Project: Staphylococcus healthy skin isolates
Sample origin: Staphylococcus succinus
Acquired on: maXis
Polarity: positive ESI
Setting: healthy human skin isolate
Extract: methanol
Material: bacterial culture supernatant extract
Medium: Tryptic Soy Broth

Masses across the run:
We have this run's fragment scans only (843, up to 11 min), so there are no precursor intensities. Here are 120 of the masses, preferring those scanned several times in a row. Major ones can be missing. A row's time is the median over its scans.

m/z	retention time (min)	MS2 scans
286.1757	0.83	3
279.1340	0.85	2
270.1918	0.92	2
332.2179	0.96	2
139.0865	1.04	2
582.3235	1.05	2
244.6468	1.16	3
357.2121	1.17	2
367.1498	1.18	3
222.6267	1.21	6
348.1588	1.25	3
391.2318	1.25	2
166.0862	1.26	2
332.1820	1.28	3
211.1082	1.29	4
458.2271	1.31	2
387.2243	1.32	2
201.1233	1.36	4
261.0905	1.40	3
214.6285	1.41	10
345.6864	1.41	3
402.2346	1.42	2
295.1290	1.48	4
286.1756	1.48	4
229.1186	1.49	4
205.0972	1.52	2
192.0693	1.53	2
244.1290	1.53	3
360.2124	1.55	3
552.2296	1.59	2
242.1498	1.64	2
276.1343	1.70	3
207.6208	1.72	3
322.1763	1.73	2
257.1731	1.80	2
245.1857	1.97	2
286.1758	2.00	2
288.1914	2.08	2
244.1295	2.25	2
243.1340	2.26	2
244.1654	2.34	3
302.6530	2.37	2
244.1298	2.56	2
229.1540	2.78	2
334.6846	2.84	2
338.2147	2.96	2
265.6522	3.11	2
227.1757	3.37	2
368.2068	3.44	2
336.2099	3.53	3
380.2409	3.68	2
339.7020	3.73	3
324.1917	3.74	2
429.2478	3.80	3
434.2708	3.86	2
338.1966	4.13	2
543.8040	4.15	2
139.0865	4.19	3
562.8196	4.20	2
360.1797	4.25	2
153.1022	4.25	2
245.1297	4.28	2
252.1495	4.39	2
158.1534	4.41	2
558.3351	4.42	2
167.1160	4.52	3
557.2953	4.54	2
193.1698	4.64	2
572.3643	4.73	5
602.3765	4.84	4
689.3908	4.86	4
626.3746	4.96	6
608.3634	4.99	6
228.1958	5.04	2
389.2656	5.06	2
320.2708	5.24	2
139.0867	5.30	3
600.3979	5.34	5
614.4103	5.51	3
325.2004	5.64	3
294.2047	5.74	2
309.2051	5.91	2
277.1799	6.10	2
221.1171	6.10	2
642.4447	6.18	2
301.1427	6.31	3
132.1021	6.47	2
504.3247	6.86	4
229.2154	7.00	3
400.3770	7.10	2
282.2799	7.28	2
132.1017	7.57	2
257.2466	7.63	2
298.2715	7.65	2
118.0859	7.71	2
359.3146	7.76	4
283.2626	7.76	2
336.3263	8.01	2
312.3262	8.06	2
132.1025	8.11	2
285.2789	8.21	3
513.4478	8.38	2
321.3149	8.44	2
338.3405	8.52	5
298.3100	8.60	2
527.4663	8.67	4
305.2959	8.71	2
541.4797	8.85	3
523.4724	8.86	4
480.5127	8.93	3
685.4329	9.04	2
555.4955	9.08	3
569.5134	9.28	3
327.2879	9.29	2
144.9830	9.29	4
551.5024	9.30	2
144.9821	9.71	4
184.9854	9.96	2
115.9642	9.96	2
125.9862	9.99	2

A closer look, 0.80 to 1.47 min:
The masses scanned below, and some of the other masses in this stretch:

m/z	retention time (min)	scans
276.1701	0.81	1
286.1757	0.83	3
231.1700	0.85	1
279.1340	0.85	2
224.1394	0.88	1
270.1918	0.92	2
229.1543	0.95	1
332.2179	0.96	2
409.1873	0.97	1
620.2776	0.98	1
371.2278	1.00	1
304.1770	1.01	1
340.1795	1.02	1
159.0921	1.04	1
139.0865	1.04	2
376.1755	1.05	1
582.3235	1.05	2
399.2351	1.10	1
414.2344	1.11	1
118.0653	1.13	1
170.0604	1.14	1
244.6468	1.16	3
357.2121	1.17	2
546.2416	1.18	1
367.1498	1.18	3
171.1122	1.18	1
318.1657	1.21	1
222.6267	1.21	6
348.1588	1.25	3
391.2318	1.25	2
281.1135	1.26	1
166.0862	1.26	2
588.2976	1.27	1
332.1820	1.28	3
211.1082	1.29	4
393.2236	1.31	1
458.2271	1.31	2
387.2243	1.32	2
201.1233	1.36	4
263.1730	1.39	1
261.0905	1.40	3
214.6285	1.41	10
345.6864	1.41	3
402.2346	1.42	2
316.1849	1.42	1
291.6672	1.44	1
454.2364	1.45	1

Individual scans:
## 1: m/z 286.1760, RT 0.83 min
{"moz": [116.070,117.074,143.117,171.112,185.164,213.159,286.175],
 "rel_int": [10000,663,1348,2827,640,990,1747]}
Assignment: Ion C13H24N3O4+, likely [M+H]+ of C13H23N3O4; structure open.
Ranked candidates for C13H23N3O4 [M+H]+:
Ala-Val-Pro, CC(N)C(=O)NC(C(=O)N1CCCC1C(=O)O)C(C)C: 0.05
CC(C)CC(N)C(=O)NCC(=O)N1CCCC1C(=O)O: 0.05
Gly-Leu-Pro, CC(C)CC(NC(=O)CN)C(=O)N1CCCC1C(=O)O: 0.04
something else: 0.86

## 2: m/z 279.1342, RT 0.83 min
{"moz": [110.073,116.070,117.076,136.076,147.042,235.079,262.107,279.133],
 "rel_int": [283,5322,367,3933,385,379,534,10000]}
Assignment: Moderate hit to tyrosyl-proline, NC(Cc1ccc(O)cc1)C(=O)N1CCCC1C(=O)O; C14H18N2O4 as [M+H]+. The formula is firmer than the structure.

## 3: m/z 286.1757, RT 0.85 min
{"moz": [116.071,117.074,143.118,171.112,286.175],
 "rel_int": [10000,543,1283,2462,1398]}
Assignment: Assigned ions: 171.112 C8H15N2O2+, 143.118 C7H15N2O+, 116.071 C5H10NO2+. Ion C13H24N3O4+, likely [M+H]+ of C13H23N3O4; structure open. Class: Carboxylic acids and derivatives.
Ranked candidates for C13H23N3O4 [M+H]+:
Gly-Leu-Pro, CC(C)CC(NC(=O)CN)C(=O)N1CCCC1C(=O)O: 0.14
Ala-Val-Pro, CC(N)C(=O)NC(C(=O)N1CCCC1C(=O)O)C(C)C: 0.09
Gly-Ile-Pro, CCC(C)C(NC(=O)CN)C(=O)N1CCCC1C(=O)O: 0.06
CC(C)CC(N)C(=O)NCC(=O)N1CCCC1C(=O)O: 0.06
Val-Ala-Pro, CC(NC(=O)C(N)C(C)C)C(=O)N1CCCC1C(=O)O: 0.03
something else: 0.62

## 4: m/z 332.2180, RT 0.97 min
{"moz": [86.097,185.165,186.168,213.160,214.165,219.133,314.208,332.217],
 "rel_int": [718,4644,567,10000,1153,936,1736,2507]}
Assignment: Ion C15H30N3O5+, likely [M+H]+ of C15H29N3O5; structure open.
Ranked candidates for C15H29N3O5 [M+H]+:
Ile-Val-Thr, CCC(C)C(N)C(=O)NC(C(=O)NC(C(=O)O)C(C)O)C(C)C: 0.07
Leu-Val-Thr, CC(C)CC(N)C(=O)NC(C(=O)NC(C(=O)O)C(C)O)C(C)C: 0.06
something else: 0.87

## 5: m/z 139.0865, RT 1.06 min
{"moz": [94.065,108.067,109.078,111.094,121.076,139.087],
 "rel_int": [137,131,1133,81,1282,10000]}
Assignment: Ion C7H11N2O+, likely [M+H]+ of C7H10N2O; structure open.
Ranked candidates for C7H10N2O [M+H]+:
2-(2-methylidene-1H-pyrazin-3-yl)ethanol, C=C1NC=CN=C1CCO: 0.28
2-(6-methylpyrazin-2-yl)ethanol, Cc1cncc(CCO)n1: 0.10
(3-amino-5-methyl-4-pyridinyl)methanol, Cc1cncc(N)c1CO: 0.06
something else: 0.56

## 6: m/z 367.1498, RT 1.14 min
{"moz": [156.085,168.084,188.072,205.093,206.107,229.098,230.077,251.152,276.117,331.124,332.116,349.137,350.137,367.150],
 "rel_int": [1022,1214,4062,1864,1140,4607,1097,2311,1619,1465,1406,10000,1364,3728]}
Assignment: Ion C17H23N2O7+, likely [M+H]+ of C17H22N2O7; structure open.

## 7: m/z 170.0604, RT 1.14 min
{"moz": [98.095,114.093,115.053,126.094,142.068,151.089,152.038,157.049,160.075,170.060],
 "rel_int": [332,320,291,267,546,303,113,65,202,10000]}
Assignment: Ion formula probably C11H8NO+.

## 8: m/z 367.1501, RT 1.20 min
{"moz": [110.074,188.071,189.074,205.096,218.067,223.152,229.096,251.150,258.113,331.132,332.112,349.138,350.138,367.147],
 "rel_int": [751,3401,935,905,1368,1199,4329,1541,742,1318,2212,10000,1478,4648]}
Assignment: Peaks explained: 349.138 C17H21N2O6+, 229.096 C13H13N2O2+, 188.071 C11H10NO2+. Ion C17H23N2O7+, likely [M+H]+ of C17H22N2O7; structure open.

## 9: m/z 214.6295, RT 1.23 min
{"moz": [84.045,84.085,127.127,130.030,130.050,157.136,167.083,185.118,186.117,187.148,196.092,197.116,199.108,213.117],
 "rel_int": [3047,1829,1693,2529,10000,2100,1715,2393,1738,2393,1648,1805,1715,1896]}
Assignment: No confident match or formula.

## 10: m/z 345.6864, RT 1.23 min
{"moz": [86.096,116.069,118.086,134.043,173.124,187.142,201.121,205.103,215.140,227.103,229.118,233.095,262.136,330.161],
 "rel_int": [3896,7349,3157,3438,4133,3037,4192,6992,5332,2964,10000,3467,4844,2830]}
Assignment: Low-mass fragments fit 118.086 C5H12NO2+, 116.069 C5H10NO2+, 86.096 C5H12N+.

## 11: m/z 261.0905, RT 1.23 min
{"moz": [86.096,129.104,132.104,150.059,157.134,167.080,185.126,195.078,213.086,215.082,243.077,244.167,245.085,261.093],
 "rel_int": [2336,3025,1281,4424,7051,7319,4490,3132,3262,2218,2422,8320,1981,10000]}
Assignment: Ion C10H17N2O4S+, likely [M+H]+ of C10H16N2O4S; structure open.

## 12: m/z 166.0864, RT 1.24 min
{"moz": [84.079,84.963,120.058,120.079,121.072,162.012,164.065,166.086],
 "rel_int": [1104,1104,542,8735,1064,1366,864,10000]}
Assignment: Ion formula probably C9H12NO2+.

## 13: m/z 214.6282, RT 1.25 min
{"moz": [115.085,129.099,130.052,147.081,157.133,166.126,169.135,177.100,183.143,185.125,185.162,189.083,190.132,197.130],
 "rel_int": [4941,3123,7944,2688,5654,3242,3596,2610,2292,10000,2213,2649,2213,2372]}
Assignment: No confident match or formula.

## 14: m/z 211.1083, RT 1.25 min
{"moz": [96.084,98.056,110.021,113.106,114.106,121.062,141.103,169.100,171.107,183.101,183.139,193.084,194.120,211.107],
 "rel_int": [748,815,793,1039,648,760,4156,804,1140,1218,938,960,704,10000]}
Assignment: Ion formula probably C10H15N2O3+. A better scan would help confirm this.

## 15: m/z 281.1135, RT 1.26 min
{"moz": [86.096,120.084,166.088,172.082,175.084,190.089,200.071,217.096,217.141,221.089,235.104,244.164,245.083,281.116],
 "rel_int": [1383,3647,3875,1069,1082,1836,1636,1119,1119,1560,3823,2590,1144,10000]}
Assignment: Assigned product ions: 217.096 C12H13N2O2+, 200.071 C12H10NO2+, 86.096 C5H12N+. Ion formula probably C13H17N2O5+.

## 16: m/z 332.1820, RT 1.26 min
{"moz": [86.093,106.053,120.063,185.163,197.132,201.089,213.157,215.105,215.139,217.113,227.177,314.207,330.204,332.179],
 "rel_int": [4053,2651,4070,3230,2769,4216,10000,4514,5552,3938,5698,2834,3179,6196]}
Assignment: Not annotated.

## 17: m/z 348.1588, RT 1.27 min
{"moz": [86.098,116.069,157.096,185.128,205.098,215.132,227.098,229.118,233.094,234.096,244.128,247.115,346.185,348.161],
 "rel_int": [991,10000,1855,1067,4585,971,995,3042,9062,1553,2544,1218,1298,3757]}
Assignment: Assigned product ions: 244.128 C10H18N3O4+, 229.118 C10H17N2O4+, 185.128 C9H17N2O2+, 157.096 C7H13N2O2+, 116.069 C5H10NO2+, 86.098 C5H12N+. Ion C14H26N3O5S+, likely [M+H]+ of C14H25N3O5S; structure open.
Ranked candidates for C14H25N3O5S [M+H]+:
Thr-Met-Pro, CSCCC(NC(=O)C(N)C(C)O)C(=O)N1CCCC1C(=O)O: 0.43
something else: 0.57

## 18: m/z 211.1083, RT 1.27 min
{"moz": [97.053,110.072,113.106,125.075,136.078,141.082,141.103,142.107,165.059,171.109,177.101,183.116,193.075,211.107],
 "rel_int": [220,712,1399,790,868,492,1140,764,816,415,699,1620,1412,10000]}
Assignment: Ion formula probably C10H15N2O3+. A better scan would help confirm this.

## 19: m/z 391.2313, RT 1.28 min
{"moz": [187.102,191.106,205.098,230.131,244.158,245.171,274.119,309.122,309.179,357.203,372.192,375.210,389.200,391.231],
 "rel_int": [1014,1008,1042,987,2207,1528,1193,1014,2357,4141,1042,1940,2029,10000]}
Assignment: Precursor loses C6H10O4 to 245.171.

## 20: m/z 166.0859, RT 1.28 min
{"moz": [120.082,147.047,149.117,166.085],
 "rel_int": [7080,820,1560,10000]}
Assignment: Ion C9H12NO2+, likely [M+H]+ of C9H11NO2; structure open.
Ranked candidates for C9H11NO2 [M+H]+:
Phenylalanine, NC(Cc1ccccc1)C(=O)O: 0.34
something else: 0.66

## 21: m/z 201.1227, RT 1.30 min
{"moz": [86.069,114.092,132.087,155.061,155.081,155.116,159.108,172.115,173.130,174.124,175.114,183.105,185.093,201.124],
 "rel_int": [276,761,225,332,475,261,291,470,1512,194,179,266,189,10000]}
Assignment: Ion C9H17N2O3+, likely [M+H]+ of C9H16N2O3; structure open. A better scan would help confirm this.
Ranked candidates for C9H16N2O3 [M+H]+:
CC(C)CC1N=C(O)C(CO)N=C1O: 0.26
Cyclo-(Ile-Ser), CCC(C)C1NC(=O)C(CO)NC1=O: 0.12
1,3-diethyl-6-(hydroxymethyl)piperazine-2,5-dione, CCC1NC(=O)C(CO)N(CC)C1=O: 0.05
something else: 0.57

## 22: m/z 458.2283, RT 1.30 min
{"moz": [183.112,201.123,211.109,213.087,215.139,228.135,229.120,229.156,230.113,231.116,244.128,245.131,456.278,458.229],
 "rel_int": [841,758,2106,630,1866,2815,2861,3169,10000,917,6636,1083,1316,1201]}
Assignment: Ion C19H32N5O8+, likely [M+H]+ of C19H31N5O8; structure open.
Ranked candidates for C19H31N5O8 [M+H]+:
CC(C)C(NC(=O)C(N)CCC(=O)O)C(=O)N1CCCC1C(=O)NC(CC(N)=O)C(=O)O (in silico): 0.16
something else: 0.84

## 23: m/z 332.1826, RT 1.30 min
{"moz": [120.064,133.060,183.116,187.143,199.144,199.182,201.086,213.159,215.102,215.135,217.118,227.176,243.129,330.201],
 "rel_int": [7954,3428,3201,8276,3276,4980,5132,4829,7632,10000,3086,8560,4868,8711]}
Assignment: Low-mass fragments fit 120.064 C4H10NO3+.

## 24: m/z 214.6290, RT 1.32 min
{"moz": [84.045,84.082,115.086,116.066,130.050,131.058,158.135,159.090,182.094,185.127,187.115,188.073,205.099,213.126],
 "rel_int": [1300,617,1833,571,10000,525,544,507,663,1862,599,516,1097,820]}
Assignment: No annotation.

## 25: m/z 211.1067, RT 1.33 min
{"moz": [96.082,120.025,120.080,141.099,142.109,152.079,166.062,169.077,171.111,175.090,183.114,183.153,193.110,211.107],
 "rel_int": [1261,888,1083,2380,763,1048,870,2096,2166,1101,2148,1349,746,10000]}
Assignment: Ion formula probably C10H15N2O3+. A better scan would help confirm this.

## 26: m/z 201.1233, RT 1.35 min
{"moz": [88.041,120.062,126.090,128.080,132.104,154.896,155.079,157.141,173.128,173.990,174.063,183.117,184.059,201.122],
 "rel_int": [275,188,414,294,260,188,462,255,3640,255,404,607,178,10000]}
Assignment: Ion C9H17N2O3+, likely [M+H]+ of C9H16N2O3; structure open. A better scan would help confirm this.
Ranked candidates for C9H16N2O3 [M+H]+:
CC(C)CC1N=C(O)C(CO)N=C1O: 0.29
Cyclo-(Ile-Ser), CCC(C)C1NC(=O)C(CO)NC1=O: 0.14
1,3-diethyl-6-(hydroxymethyl)piperazine-2,5-dione, CCC1NC(=O)C(CO)N(CC)C1=O: 0.05
something else: 0.52

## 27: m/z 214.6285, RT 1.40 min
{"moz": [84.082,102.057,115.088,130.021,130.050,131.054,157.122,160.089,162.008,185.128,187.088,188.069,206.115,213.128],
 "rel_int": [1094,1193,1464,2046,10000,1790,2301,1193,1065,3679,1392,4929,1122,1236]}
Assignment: Not annotated.

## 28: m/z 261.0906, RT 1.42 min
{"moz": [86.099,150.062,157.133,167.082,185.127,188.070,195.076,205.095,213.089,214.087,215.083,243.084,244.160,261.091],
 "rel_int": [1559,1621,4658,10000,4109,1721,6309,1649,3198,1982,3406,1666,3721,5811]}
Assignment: Ion formula probably C10H17N2O4S+.
Ranked candidates for C10H16N2O4S [M+H]+:
PyroGlu-Met, CSCCC(NC(=O)C1CCC(=O)N1)C(=O)O: 0.18
something else: 0.82

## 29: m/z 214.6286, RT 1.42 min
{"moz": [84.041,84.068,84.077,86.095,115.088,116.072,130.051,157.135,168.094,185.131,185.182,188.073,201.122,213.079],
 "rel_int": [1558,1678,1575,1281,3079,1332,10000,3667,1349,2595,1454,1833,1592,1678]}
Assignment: Unknown.

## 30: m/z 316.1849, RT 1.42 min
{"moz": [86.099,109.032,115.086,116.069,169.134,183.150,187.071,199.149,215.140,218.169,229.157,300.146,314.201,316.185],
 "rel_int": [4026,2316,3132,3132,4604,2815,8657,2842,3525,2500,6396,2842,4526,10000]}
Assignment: Low-mass fragments fit 116.069 C5H10NO2+, 115.086 C5H11N2O+.

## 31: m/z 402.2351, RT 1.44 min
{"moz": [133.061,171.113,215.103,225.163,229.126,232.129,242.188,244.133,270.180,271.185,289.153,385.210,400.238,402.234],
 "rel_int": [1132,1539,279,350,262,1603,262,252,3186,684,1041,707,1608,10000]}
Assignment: Ion C17H32N5O6+, likely [M+H]+ of C17H31N5O6; structure open. Class: Polypeptides.

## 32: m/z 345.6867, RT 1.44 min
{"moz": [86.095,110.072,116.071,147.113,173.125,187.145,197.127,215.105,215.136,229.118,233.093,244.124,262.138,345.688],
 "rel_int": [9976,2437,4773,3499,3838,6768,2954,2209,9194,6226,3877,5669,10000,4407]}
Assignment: Low-mass fragments fit 116.071 C5H10NO2+, 86.095 C5H12N+.

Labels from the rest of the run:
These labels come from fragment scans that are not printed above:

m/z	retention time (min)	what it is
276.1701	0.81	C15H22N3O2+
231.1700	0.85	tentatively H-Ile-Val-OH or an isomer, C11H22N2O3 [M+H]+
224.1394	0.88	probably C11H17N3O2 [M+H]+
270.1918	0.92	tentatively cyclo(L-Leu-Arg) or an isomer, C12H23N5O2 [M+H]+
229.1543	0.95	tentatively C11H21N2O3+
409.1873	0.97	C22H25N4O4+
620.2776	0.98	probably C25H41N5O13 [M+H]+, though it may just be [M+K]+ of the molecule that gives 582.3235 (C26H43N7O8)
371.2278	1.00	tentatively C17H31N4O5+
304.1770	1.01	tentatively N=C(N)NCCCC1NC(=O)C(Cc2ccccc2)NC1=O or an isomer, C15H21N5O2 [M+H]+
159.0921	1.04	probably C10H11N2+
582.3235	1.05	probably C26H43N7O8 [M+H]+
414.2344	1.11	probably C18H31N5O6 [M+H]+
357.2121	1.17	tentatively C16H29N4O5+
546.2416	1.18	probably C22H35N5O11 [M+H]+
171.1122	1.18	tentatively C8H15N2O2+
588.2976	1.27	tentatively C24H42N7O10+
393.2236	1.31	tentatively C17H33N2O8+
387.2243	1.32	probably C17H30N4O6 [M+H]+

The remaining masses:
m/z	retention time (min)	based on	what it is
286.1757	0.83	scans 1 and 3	probably C13H23N3O4 [M+H]+
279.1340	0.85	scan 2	tentatively tyrosyl-proline or an isomer, C14H18N2O4 [M+H]+
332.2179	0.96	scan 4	probably C15H29N3O5 [M+H]+
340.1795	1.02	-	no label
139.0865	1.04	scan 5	probably C7H10N2O [M+H]+
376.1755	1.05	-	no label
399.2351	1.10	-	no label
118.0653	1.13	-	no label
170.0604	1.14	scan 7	tentatively C11H8NO+
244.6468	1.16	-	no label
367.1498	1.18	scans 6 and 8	probably C17H22N2O7 [M+H]+
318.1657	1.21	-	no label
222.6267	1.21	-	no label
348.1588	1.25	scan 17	probably C14H25N3O5S [M+H]+
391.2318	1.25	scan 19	no label
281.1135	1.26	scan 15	tentatively C13H17N2O5+
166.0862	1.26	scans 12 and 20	probably C9H11NO2 [M+H]+
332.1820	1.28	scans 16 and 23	no label
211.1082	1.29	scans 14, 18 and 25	tentatively C10H15N2O3+
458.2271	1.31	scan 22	probably C19H31N5O8 [M+H]+
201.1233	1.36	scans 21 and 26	probably C9H16N2O3 [M+H]+
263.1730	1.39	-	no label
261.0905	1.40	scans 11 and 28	probably C10H16N2O4S [M+H]+
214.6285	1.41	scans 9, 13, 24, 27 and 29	no label
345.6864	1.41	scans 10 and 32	no label
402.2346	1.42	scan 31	probably C17H31N5O6 [M+H]+
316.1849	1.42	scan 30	no label
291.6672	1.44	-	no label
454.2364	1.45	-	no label